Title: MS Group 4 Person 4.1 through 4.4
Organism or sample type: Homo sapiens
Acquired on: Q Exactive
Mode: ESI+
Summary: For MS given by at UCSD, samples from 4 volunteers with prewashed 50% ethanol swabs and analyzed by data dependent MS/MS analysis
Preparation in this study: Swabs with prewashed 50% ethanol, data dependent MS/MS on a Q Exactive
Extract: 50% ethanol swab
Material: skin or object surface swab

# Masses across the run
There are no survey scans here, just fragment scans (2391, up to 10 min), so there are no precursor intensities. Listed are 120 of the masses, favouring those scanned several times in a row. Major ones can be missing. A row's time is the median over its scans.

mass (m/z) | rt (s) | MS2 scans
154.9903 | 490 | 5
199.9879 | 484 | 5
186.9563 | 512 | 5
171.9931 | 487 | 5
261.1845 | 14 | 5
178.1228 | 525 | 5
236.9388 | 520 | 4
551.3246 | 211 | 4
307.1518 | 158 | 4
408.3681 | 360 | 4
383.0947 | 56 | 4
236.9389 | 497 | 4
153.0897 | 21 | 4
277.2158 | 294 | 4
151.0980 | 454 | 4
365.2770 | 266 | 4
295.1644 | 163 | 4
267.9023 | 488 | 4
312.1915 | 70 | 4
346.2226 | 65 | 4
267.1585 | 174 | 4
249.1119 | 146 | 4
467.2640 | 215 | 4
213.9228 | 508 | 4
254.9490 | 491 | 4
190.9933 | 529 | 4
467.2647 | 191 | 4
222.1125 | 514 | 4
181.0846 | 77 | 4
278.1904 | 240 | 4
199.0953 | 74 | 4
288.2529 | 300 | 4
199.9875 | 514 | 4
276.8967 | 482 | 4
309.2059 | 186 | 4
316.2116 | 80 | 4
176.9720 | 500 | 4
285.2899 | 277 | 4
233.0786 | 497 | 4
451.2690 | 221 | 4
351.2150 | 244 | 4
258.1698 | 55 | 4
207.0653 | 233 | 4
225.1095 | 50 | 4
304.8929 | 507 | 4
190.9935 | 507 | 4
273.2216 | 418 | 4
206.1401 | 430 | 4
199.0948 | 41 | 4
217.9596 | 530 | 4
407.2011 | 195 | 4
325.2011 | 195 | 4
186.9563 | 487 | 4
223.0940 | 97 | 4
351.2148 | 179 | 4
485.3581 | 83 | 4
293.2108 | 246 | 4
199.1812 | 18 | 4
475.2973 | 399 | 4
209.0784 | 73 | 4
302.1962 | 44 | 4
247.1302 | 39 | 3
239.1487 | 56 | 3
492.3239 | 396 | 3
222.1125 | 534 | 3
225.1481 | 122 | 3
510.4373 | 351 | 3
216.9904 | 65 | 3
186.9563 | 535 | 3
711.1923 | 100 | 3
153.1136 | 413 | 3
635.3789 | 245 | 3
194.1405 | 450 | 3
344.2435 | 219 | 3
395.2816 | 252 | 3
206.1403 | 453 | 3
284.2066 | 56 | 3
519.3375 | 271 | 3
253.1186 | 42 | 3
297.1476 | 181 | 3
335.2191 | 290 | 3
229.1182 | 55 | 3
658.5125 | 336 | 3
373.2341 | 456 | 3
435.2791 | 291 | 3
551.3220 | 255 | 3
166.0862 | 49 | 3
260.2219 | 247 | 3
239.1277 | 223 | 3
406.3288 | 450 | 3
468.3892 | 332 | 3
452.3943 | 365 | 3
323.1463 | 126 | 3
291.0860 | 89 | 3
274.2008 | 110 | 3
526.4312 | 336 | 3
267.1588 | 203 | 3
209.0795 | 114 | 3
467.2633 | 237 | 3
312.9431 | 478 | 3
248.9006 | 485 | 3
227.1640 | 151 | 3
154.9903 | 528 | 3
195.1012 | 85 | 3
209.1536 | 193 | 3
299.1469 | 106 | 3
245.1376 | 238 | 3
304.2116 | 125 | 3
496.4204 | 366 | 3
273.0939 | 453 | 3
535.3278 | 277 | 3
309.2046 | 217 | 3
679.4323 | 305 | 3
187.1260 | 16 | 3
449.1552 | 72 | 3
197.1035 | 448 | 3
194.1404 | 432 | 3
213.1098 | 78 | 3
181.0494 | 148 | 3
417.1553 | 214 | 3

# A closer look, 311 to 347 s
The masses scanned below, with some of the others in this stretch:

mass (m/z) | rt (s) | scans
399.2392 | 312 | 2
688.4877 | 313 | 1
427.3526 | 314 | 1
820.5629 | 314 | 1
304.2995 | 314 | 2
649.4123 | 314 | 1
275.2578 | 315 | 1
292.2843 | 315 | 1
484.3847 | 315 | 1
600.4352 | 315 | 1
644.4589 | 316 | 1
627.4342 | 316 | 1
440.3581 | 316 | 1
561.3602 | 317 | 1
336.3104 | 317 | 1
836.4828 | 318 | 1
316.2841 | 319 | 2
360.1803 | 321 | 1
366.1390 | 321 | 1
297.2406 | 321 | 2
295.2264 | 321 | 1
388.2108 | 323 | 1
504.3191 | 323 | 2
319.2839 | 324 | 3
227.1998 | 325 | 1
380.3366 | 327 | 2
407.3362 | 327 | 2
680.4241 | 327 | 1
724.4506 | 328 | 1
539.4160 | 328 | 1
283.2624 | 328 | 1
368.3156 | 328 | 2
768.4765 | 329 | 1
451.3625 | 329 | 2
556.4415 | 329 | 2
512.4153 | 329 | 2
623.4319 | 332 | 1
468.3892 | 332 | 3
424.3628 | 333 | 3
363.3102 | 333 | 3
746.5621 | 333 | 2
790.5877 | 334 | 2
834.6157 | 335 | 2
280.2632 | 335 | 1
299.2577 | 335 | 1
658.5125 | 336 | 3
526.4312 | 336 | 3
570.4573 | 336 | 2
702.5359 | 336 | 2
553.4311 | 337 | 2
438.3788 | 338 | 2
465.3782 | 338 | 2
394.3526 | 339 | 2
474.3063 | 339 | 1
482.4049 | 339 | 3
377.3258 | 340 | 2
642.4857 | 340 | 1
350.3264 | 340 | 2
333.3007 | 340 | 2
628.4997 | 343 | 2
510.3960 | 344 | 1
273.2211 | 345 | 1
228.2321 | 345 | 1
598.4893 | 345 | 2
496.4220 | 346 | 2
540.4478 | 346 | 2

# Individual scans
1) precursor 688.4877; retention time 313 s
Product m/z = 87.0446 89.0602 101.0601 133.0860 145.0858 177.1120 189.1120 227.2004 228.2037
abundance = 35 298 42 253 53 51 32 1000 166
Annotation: Likely formula C33H66O13 ([M+NH4]+, ion C33H70NO13+).
Annotated peaks: 89.0602 = C4H9O2+; 101.0601 = C5H9O2+; 133.0860 = C6H13O3+; 145.0858 = C7H13O3+; 177.1120 = C8H17O4+; 227.2004 = C14H27O2+
Chance of each structure for C33H66O13 [M+NH4]+: CCCCCCCCCCCC(=O)OCCOCCOCCOCCOCCOCC(O)COCCOCCOCCOCCO (in silico) (0.09); CCCCCCCCCCCC(=O)OCCOCCOCCOCCOCCOCCOCCOCCOCCOCC(O)CO (in silico) (0.05); not listed (0.86)

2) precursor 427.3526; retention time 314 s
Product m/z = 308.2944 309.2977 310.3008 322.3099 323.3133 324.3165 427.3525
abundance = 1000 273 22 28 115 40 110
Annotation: Tentatively CCCCCCCCC=CCCCCCCCC(=O)NCCN(CCO)CC(=O)O or a related isomer (C24H46N2O4, [M+H]+).
Annotated peaks: 308.2944 = C20H38NO+; 427.3525 = C24H47N2O4+ precursor

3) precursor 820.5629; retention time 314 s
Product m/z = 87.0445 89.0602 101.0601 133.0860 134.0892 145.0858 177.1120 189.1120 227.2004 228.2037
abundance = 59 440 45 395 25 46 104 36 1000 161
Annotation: Low-mass fragments fit 133.0860 C6H13O3+, 89.0602 C4H9O2+, 87.0445 C4H7O2+. Often a marker: 133.0860 (polyethylene glycol unit), 89.0602 (polyethylene glycol unit); isomers are possible.

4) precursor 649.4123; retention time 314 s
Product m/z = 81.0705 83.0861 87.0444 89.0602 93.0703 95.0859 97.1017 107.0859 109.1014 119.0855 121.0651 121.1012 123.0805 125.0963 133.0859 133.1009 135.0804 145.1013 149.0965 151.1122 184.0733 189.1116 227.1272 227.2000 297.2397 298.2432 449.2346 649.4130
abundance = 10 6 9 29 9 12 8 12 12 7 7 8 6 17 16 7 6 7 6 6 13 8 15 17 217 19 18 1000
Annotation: Likely formula C31H62O12 ([M+Na]+, ion C31H62NaO12+). Another ion of the same compound would help confirm this.
Annotated peaks: 81.0705 = C6H9+; 87.0444 = C4H7O2+; 89.0602 = C4H9O2+; 93.0703 = C7H9+; 95.0859 = C7H11+; 107.0859 = C8H11+; 109.1014 = C8H13+; 125.0963 = C8H13O+; 133.0859 = C6H13O3+; 227.1272 = C12H19O4+; 227.2000 = C14H27O2+; 297.2397 = C16H34NaO3+; 449.2346 = C19H38NaO10+; 649.4130 = C31H62NaO12+ precursor

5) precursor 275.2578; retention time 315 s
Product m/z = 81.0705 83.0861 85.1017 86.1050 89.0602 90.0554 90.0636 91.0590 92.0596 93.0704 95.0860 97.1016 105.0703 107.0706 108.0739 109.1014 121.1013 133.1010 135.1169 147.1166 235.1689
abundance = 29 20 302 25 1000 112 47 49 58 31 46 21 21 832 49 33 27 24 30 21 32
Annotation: [M+H]+ of C16H34O3; probably 2-(2-dodecoxyethoxy)ethanol, CCCCCCCCCCCCOCCOCCO or a near isomer. Class: Organooxygen compounds.
Annotated peaks: 85.1017 = C6H13+; 95.0860 = C7H11+; 107.0706 = C4H11O3+

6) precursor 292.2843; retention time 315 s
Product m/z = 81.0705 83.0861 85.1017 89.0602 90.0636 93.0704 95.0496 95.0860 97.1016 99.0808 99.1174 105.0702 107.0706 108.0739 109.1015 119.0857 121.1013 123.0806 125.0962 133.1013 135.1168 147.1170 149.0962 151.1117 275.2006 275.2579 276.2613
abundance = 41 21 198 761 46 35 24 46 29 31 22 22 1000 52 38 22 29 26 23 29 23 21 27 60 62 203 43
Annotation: Comes out with scan 5, and the two masses fit one molecule, C16H34O3, as [M+H]+ there and [M+NH4]+ here. Tentatively 2-(2-dodecoxyethoxy)ethanol, CCCCCCCCCCCCOCCOCCO or a related isomer (C16H34O3, [M+NH4]+).
Annotated peaks: 81.0705 = C6H9+; 85.1017 = C6H13+; 95.0860 = C7H11+; 107.0706 = C4H11O3+; 275.2579 = C16H35O3+ (NH3 lost)

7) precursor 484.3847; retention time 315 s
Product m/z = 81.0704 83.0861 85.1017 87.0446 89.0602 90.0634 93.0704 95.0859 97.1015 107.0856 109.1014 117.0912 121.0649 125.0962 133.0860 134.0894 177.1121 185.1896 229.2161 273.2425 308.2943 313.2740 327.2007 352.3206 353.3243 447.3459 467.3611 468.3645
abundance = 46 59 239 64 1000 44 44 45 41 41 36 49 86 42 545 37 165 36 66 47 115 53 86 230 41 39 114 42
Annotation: Composition C24H54NO8+; not identified further.
Annotated peaks: 81.0704 = C6H9+; 83.0861 = C6H11+; 85.1017 = C6H13+; 87.0446 = C4H7O2+; 89.0602 = C4H9O2+; 93.0704 = C7H9+; 95.0859 = C7H11+; 97.1015 = C7H13+; 107.0856 = C8H11+; 117.0912 = C6H13O2+; 121.0649 = C8H9O+; 125.0962 = C8H13O+; 133.0860 = C6H13O3+; 177.1121 = C8H17O4+; 229.2161 = C14H29O2+; 327.2007 = C14H31O8+; 352.3206 = C22H42NO2+

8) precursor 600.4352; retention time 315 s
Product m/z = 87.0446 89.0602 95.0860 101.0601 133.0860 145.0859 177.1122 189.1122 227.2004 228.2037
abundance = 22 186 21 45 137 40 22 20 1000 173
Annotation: Low-mass fragments fit 133.0860 C6H13O3+, 89.0602 C4H9O2+. Often a marker: 89.0602 (polyethylene glycol unit); isomers are possible.

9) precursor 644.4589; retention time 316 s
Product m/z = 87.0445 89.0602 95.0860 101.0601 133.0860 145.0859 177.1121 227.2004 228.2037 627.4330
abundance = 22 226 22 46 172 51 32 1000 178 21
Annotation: Appears at about the same time as scan 4, and the two masses fit one molecule, C31H62O12, as [M+Na]+ there and [M+NH4]+ here. The ion is then C31H66NO12+.
Annotated peaks: 89.0602 = C4H9O2+; 101.0601 = C5H9O2+; 133.0860 = C6H13O3+; 145.0859 = C7H13O3+; 227.2004 = C14H27O2+
Chance of each structure for C31H62O12 [M+NH4]+: CCCCCCCCCCCC(=O)OCCOCCOCCOCCOCCOCCOCCOCCOCC(O)CO (0.21); CCCCCCCCCCCC(=O)OCCOCCOCCOCCOCC(O)COCCOCCOCCOCCO (in silico) (0.06); CCCCCCCCCCCC(=O)OCCOCC(O)COCCOCCOCCOCCOCCOCCOCCO (in silico) (0.05); not listed (0.68)

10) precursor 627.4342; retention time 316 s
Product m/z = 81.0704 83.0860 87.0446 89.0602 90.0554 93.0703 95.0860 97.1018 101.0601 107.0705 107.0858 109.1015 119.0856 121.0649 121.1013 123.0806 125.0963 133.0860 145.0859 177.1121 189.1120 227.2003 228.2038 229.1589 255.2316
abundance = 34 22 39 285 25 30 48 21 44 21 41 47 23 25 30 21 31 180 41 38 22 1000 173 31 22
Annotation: Low-mass fragments fit 133.0860 C6H13O3+, 89.0602 C4H9O2+. Often a marker: 133.0860 (polyethylene glycol unit), 89.0602 (polyethylene glycol unit); isomers are possible.

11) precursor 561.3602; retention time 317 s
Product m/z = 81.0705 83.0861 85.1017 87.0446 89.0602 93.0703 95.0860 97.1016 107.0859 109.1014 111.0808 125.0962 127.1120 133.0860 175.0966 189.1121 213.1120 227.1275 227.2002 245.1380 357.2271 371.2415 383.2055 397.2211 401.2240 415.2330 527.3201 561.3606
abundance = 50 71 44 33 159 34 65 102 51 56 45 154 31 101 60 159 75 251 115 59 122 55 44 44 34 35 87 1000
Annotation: Low-mass fragments fit 133.0860 C6H13O3+, 127.1120 C8H15O+, 125.0962 C8H13O+, 111.0808 C7H11O+, 109.1014 C8H13+, 107.0859 C8H11+, 97.1016 C7H13+, 95.0860 C7H11+, 93.0703 C7H9+, 89.0602 C4H9O2+, 87.0446 C4H7O2+, 85.1017 C6H13+, 83.0861 C6H11+, 81.0705 C6H9+. Often a marker: 133.0860 (polyethylene glycol unit), 89.0602 (polyethylene glycol unit); isomers are possible.

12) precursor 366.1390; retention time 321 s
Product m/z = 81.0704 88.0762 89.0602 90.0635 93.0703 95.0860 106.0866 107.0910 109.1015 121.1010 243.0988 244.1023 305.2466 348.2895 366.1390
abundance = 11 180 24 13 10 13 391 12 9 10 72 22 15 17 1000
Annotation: Level 4: C14H24NO10+.
Annotated peaks: 88.0762 = C4H10NO+; 89.0602 = C4H9O2+; 106.0866 = C4H12NO2+; 366.1390 = C14H24NO10+ precursor

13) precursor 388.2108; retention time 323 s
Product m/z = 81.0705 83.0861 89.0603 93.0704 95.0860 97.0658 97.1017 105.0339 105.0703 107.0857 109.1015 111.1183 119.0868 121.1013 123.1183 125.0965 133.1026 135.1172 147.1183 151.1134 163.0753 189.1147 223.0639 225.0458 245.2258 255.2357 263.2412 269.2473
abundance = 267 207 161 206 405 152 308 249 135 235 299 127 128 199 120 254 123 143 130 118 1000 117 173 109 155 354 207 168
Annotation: Composition C22H30NO5+; not identified further.
Annotated peaks: 81.0705 = C6H9+; 83.0861 = C6H11+; 93.0704 = C7H9+; 95.0860 = C7H11+; 97.0658 = C6H9O+; 97.1017 = C7H13+; 105.0339 = C7H5O+; 105.0703 = C8H9+; 107.0857 = C8H11+; 109.1015 = C8H13+; 121.1013 = C9H13+; 125.0965 = C8H13O+; 135.1172 = C10H15+; 163.0753 = C10H11O2+; 189.1147 = C12H15NO+•

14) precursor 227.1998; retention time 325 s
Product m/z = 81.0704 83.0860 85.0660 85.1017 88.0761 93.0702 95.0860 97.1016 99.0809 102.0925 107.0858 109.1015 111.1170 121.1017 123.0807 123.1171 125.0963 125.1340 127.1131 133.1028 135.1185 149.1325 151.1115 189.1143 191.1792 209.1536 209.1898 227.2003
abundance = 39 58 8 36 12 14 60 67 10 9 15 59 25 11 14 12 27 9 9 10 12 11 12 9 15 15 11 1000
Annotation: Composition C14H27O2+; not identified further.
Annotated peaks: 81.0704 = C6H9+; 83.0860 = C6H11+; 85.1017 = C6H13+; 93.0702 = C7H9+; 95.0860 = C7H11+; 97.1016 = C7H13+; 99.0809 = C6H11O+; 107.0858 = C8H11+; 109.1015 = C8H13+; 111.1170 = C8H15+; 121.1017 = C9H13+; 123.0807 = C8H11O+; 123.1171 = C9H15+; 125.0963 = C8H13O+; 149.1325 = C11H17+; 191.1792 = C14H23+ (2 H2O lost); 209.1898 = C14H25O+ (H2O lost); 227.2003 = C14H27O2+ precursor

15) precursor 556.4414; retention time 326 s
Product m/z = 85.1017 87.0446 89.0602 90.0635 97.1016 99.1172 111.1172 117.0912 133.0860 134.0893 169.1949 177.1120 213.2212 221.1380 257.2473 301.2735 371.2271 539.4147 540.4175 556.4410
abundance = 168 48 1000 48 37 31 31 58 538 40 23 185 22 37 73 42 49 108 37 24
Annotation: Composition C28H62NO9+; not identified further. Class: Organooxygen compounds.
Annotated peaks: 85.1017 = C6H13+; 87.0446 = C4H7O2+; 89.0602 = C4H9O2+; 117.0912 = C6H13O2+; 133.0860 = C6H13O3+; 177.1120 = C8H17O4+; 257.2473 = C16H33O2+; 301.2735 = C18H37O3+; 371.2271 = C16H35O9+; 539.4147 = C28H59O9+ (NH3 lost); 556.4410 = C28H62NO9+ precursor

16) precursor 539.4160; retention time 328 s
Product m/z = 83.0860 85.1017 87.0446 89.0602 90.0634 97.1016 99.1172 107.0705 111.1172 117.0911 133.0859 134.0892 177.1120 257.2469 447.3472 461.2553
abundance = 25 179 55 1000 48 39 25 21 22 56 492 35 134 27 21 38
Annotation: Likely formula C28H58O9 ([M+H]+, ion C28H59O9+).
Annotated peaks: 85.1017 = C6H13+; 87.0446 = C4H7O2+; 89.0602 = C4H9O2+; 117.0911 = C6H13O2+; 133.0859 = C6H13O3+; 177.1120 = C8H17O4+
Chance of each structure for C28H58O9 [M+H]+: Octaethylene glycol monododecyl ether, CCCCCCCCCCCCOCCOCCOCCOCCOCCOCCOCCOCCO (0.47); CC(C)CC(C)CC(CC(C)C)OCCOCCOCCOCCOCCOCCOCCOCCO (0.05); not listed (0.48)

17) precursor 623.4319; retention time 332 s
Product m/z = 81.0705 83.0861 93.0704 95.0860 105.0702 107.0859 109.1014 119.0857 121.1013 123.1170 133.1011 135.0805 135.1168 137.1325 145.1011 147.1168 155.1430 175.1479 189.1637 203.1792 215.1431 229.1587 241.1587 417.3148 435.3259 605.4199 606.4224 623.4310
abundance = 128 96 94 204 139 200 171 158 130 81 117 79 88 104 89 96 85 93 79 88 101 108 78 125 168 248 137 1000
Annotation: Composition C39H59O6+; not identified further.
Annotated peaks: 81.0705 = C6H9+; 83.0861 = C6H11+; 93.0704 = C7H9+; 95.0860 = C7H11+; 105.0702 = C8H9+; 107.0859 = C8H11+; 109.1014 = C8H13+; 119.0857 = C9H11+; 121.1013 = C9H13+; 123.1170 = C9H15+; 133.1011 = C10H13+; 135.0805 = C9H11O+; 135.1168 = C10H15+; 137.1325 = C10H17+; 145.1011 = C11H13+; 147.1168 = C11H15+; 155.1430 = C10H19O+; 175.1479 = C13H19+; 189.1637 = C14H21+; 203.1792 = C15H23+; 215.1431 = C15H19O+; 229.1587 = C16H21O+; 241.1587 = C17H21O+; 417.3148 = C30H41O+; 435.3259 = C30H43O2+; 605.4199 = C39H57O5+ (H2O lost); 623.4310 = C39H59O6+ precursor

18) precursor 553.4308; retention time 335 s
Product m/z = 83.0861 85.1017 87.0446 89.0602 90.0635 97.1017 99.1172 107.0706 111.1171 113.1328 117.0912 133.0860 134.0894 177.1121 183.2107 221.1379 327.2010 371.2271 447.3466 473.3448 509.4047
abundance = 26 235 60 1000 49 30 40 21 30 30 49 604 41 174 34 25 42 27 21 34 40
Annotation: Likely formula C29H60O9 ([M+H]+, ion C29H61O9+).
Annotated peaks: 85.1017 = C6H13+; 87.0446 = C4H7O2+; 89.0602 = C4H9O2+; 117.0912 = C6H13O2+; 133.0860 = C6H13O3+; 177.1121 = C8H17O4+; 327.2010 = C14H31O8+
Chance of each structure for C29H60O9 [M+H]+: CCCCCCCCCCCCCOCCOCCOCCOCCOCCOCCOCCOCCO (0.36); CC(C)CCCCCCCCCCOCCOCCOCCOCCOCCOCCOCCOCCO (0.05); not listed (0.59)

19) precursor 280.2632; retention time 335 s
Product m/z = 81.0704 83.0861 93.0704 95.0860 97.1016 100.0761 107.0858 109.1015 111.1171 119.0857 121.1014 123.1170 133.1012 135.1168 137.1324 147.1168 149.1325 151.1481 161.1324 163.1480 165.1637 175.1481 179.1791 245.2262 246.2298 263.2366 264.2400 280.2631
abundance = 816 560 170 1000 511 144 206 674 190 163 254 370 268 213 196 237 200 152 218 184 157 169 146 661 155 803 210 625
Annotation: Composition C18H34NO+; not identified further.
Annotated peaks: 81.0704 = C6H9+; 83.0861 = C6H11+; 93.0704 = C7H9+; 95.0860 = C7H11+; 97.1016 = C7H13+; 100.0761 = C5H10NO+; 107.0858 = C8H11+; 109.1015 = C8H13+; 111.1171 = C8H15+; 119.0857 = C9H11+; 121.1014 = C9H13+; 123.1170 = C9H15+; 133.1012 = C10H13+; 135.1168 = C10H15+; 137.1324 = C10H17+; 147.1168 = C11H15+; 149.1325 = C11H17+; 151.1481 = C11H19+; 163.1480 = C12H19+; 165.1637 = C12H21+; 179.1791 = C13H23+; 245.2262 = C18H29+ (H2O + NH3 lost); 263.2366 = C18H31O+ (NH3 lost); 280.2631 = C18H34NO+ precursor

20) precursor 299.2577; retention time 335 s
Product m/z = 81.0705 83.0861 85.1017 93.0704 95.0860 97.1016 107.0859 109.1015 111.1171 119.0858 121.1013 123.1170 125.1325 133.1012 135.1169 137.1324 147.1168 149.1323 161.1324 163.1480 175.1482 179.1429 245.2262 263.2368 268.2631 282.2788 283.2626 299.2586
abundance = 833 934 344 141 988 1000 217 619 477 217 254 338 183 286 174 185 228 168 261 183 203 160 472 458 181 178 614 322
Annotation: Composition C18H35O3+; not identified further. Possibly formed in the source.
Annotated peaks: 81.0705 = C6H9+; 83.0861 = C6H11+; 85.1017 = C6H13+; 93.0704 = C7H9+; 95.0860 = C7H11+; 97.1016 = C7H13+; 107.0859 = C8H11+; 109.1015 = C8H13+; 111.1171 = C8H15+; 119.0858 = C9H11+; 121.1013 = C9H13+; 123.1170 = C9H15+; 125.1325 = C9H17+; 133.1012 = C10H13+; 135.1169 = C10H15+; 137.1324 = C10H17+; 147.1168 = C11H15+; 149.1323 = C11H17+; 161.1324 = C12H17+; 163.1480 = C12H19+; 245.2262 = C18H29+ (3 H2O lost); 263.2368 = C18H31O+ (2 H2O lost); 299.2586 = C18H35O3+ precursor

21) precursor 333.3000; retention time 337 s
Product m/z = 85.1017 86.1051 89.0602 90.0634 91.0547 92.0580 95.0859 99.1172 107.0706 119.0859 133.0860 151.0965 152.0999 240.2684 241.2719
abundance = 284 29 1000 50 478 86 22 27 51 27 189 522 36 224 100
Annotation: Composition C19H41O4+; not identified further.
Annotated peaks: 85.1017 = C6H13+; 91.0547 = C7H7+; 107.0706 = C4H11O3+; 151.0965 = C6H15O4+

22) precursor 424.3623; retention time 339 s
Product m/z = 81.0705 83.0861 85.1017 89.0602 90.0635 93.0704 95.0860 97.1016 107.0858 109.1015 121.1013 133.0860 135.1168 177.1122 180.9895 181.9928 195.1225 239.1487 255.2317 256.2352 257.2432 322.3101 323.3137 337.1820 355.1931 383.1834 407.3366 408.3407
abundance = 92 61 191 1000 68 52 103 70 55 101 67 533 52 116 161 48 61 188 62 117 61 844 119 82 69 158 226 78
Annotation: Composition C22H50NO6+; not identified further.
Annotated peaks: 81.0705 = C6H9+; 83.0861 = C6H11+; 85.1017 = C6H13+; 93.0704 = C7H9+; 95.0860 = C7H11+; 97.1016 = C7H13+; 107.0858 = C8H11+; 109.1015 = C8H13+; 121.1013 = C9H13+; 135.1168 = C10H15+; 195.1225 = C8H19O5+; 239.1487 = C10H23O6+; 322.3101 = C21H40NO+; 407.3366 = C22H47O6+ (NH3 lost)

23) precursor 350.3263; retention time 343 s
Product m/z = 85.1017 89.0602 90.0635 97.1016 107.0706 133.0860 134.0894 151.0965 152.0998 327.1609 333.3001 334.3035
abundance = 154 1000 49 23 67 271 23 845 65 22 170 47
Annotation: Tentatively 2-[2-(2-tridecoxyethoxy)ethoxy]ethanol, CCCCCCCCCCCCCOCCOCCOCCO or a related isomer (C19H40O4, [M+NH4]+).
Annotated peaks: 85.1017 = C6H13+; 107.0706 = C4H11O3+; 151.0965 = C6H15O4+; 333.3001 = C19H41O4+ (NH3 lost)

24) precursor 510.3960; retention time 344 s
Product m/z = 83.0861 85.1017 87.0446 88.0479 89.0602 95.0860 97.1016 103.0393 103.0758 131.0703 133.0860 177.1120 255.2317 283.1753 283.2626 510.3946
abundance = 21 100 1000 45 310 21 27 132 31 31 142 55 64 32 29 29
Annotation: Low-mass fragments fit 133.0860 C6H13O3+, 103.0393 C4H7O3+, 89.0602 C4H9O2+, 87.0446 C4H7O2+, 85.1017 C6H13+. Often a marker: 89.0602 (polyethylene glycol unit); isomers are possible.

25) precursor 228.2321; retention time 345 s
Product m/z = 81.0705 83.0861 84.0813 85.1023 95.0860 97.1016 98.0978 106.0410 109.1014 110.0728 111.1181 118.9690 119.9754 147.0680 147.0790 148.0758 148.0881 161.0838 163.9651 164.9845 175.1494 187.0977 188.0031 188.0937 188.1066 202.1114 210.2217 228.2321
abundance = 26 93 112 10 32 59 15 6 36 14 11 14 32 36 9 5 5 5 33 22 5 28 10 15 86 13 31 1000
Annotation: Likely formula C14H29NO ([M+H]+, ion C14H30NO+).
Annotated peaks: 81.0705 = C6H9+; 83.0861 = C6H11+; 84.0813 = C5H10N+; 95.0860 = C7H11+; 97.1016 = C7H13+; 109.1014 = C8H13+; 210.2217 = C14H28N+ (H2O lost); 228.2321 = C14H30NO+ precursor
Chance of each structure for C14H29NO [M+H]+: N-tetradecylidenehydroxylamine, CCCCCCCCCCCCCC=NO (0.19); not listed (0.81)

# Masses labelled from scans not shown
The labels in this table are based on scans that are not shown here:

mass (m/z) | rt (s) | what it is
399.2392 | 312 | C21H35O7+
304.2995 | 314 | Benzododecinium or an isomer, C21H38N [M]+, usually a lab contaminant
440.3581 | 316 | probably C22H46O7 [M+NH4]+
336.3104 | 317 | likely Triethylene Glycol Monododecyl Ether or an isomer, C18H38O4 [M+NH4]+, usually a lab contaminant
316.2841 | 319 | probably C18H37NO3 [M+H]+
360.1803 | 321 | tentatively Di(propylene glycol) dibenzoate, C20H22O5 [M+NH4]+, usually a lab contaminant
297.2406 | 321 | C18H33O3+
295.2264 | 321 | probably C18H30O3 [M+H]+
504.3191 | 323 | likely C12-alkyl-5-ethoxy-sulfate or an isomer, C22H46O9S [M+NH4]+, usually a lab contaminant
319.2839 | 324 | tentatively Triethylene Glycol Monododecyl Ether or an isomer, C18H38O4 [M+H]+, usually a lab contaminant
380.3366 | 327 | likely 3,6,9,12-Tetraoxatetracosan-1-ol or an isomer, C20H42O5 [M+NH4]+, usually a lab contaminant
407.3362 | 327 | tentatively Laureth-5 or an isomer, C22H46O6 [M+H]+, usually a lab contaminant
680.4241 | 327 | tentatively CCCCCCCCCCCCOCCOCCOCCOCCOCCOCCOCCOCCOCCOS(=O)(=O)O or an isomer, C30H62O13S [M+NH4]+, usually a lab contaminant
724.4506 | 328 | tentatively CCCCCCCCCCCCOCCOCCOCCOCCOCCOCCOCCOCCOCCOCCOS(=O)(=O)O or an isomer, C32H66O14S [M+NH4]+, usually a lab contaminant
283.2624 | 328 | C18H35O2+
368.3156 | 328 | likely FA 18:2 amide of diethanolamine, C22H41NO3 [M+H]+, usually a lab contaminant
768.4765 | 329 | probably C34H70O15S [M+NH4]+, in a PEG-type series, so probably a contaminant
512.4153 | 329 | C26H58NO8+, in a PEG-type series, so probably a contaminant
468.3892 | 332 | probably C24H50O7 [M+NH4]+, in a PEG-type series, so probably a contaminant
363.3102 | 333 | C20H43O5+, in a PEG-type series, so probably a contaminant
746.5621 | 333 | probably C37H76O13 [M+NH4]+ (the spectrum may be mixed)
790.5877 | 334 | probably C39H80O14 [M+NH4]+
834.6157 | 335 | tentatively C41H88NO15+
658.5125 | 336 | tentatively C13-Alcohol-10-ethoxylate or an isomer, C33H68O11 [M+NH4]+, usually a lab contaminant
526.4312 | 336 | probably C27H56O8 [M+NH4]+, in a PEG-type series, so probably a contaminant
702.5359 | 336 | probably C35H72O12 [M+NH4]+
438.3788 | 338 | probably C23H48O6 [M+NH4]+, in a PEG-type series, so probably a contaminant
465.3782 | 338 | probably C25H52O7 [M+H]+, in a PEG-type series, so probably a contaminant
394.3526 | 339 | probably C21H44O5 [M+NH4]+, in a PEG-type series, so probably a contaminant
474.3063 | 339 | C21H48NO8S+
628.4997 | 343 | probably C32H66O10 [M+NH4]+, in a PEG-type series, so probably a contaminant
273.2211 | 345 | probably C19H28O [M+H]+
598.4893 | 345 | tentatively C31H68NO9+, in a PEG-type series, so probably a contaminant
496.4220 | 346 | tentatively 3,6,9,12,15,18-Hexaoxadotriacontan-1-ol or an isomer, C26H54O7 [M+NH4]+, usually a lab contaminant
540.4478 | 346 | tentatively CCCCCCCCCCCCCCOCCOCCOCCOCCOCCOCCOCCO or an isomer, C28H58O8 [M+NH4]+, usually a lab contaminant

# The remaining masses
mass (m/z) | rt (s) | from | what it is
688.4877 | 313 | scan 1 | probably C33H66O13 [M+NH4]+
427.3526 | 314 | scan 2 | tentatively CCCCCCCCC=CCCCCCCCC(=O)NCCN(CCO)CC(=O)O or an isomer, C24H46N2O4 [M+H]+, usually a lab contaminant
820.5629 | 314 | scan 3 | unlabelled
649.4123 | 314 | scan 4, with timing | probably [M+Na]+ of the molecule that gives 644.4589 (C31H62O12)
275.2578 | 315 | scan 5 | likely 2-(2-dodecoxyethoxy)ethanol or an isomer, C16H34O3 [M+H]+, usually a lab contaminant
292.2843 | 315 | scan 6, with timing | probably [M+NH4]+ of the molecule that gives 275.2578 (likely 2-(2-dodecoxyethoxy)ethanol or an isomer), usually a lab contaminant
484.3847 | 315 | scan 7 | C24H54NO8+
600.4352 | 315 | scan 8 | unlabelled
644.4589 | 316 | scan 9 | probably C31H62O12 [M+NH4]+
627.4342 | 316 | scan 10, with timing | probably [M+H]+ of the molecule that gives 644.4589 (C31H62O12)
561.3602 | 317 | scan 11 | unlabelled
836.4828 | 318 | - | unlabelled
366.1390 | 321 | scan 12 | C14H24NO10+
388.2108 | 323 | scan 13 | C22H30NO5+
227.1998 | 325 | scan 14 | C14H27O2+
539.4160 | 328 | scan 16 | probably C28H58O9 [M+H]+, in a PEG-type series, so probably a contaminant
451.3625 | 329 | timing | probably [M+H]+ of the molecule that gives 468.3892 (C24H50O7), in a PEG-type series, so probably a contaminant
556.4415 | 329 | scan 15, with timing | probably [M+NH4]+ of the molecule that gives 539.4160 (C28H58O9), in a PEG-type series, so probably a contaminant
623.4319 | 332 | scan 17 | C39H59O6+
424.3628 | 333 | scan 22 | C22H50NO6+, in a PEG-type series, so probably a contaminant
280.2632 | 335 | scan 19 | C18H34NO+
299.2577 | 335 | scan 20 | C18H35O3+
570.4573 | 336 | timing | probably [M+NH4]+ of the molecule that gives 553.4311 (C29H60O9), in a PEG-type series, so probably a contaminant
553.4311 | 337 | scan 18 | probably C29H60O9 [M+H]+, in a PEG-type series, so probably a contaminant
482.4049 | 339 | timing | probably [M+NH4]+ of the molecule that gives 465.3782 (C25H52O7), in a PEG-type series, so probably a contaminant
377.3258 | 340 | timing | probably [M+H]+ of the molecule that gives 394.3526 (C21H44O5), in a PEG-type series, so probably a contaminant
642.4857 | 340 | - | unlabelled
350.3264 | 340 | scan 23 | tentatively 2-[2-(2-tridecoxyethoxy)ethoxy]ethanol or an isomer, C19H40O4 [M+NH4]+, usually a lab contaminant
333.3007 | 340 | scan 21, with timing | probably [M+H]+ of the molecule that gives 350.3264 (tentatively 2-[2-(2-tridecoxyethoxy)ethoxy]ethanol or an isomer), usually a lab contaminant
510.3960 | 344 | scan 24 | unlabelled
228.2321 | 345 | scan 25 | probably C14H29NO [M+H]+

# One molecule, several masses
- At 315 s, 2 masses probably come from one molecule, likely 2-(2-dodecoxyethoxy)ethanol or an isomer (C16H34O3), usually a lab contaminant: 275.2578 [M+H]+ and 292.2843 [M+NH4]+.
- At 316 s, 3 masses probably come from one molecule, C31H62O12: 644.4589 [M+NH4]+, 627.4342 [M+H]+ and 649.4123 [M+Na]+.
- At 328 s, 2 masses probably come from one molecule, C28H58O9, in a PEG-type series, so probably a contaminant: 539.4160 [M+H]+ and 556.4415 [M+NH4]+.
- At 332 s, 2 masses probably come from one molecule, C24H50O7, in a PEG-type series, so probably a contaminant: 468.3892 [M+NH4]+ and 451.3625 [M+H]+.
- At 337 s, 2 masses probably come from one molecule, C29H60O9, in a PEG-type series, so probably a contaminant: 553.4311 [M+H]+ and 570.4573 [M+NH4]+.
- At 338 s, 2 masses probably come from one molecule, C25H52O7, in a PEG-type series, so probably a contaminant: 465.3782 [M+H]+ and 482.4049 [M+NH4]+.
- At 339 s, 2 masses probably come from one molecule, C21H44O5, in a PEG-type series, so probably a contaminant: 394.3526 [M+NH4]+ and 377.3258 [M+H]+.
- At 340 s, 2 masses probably come from one molecule, tentatively 2-[2-(2-tridecoxyethoxy)ethoxy]ethanol or an isomer (C19H40O4), usually a lab contaminant: 350.3264 [M+NH4]+ and 333.3007 [M+H]+.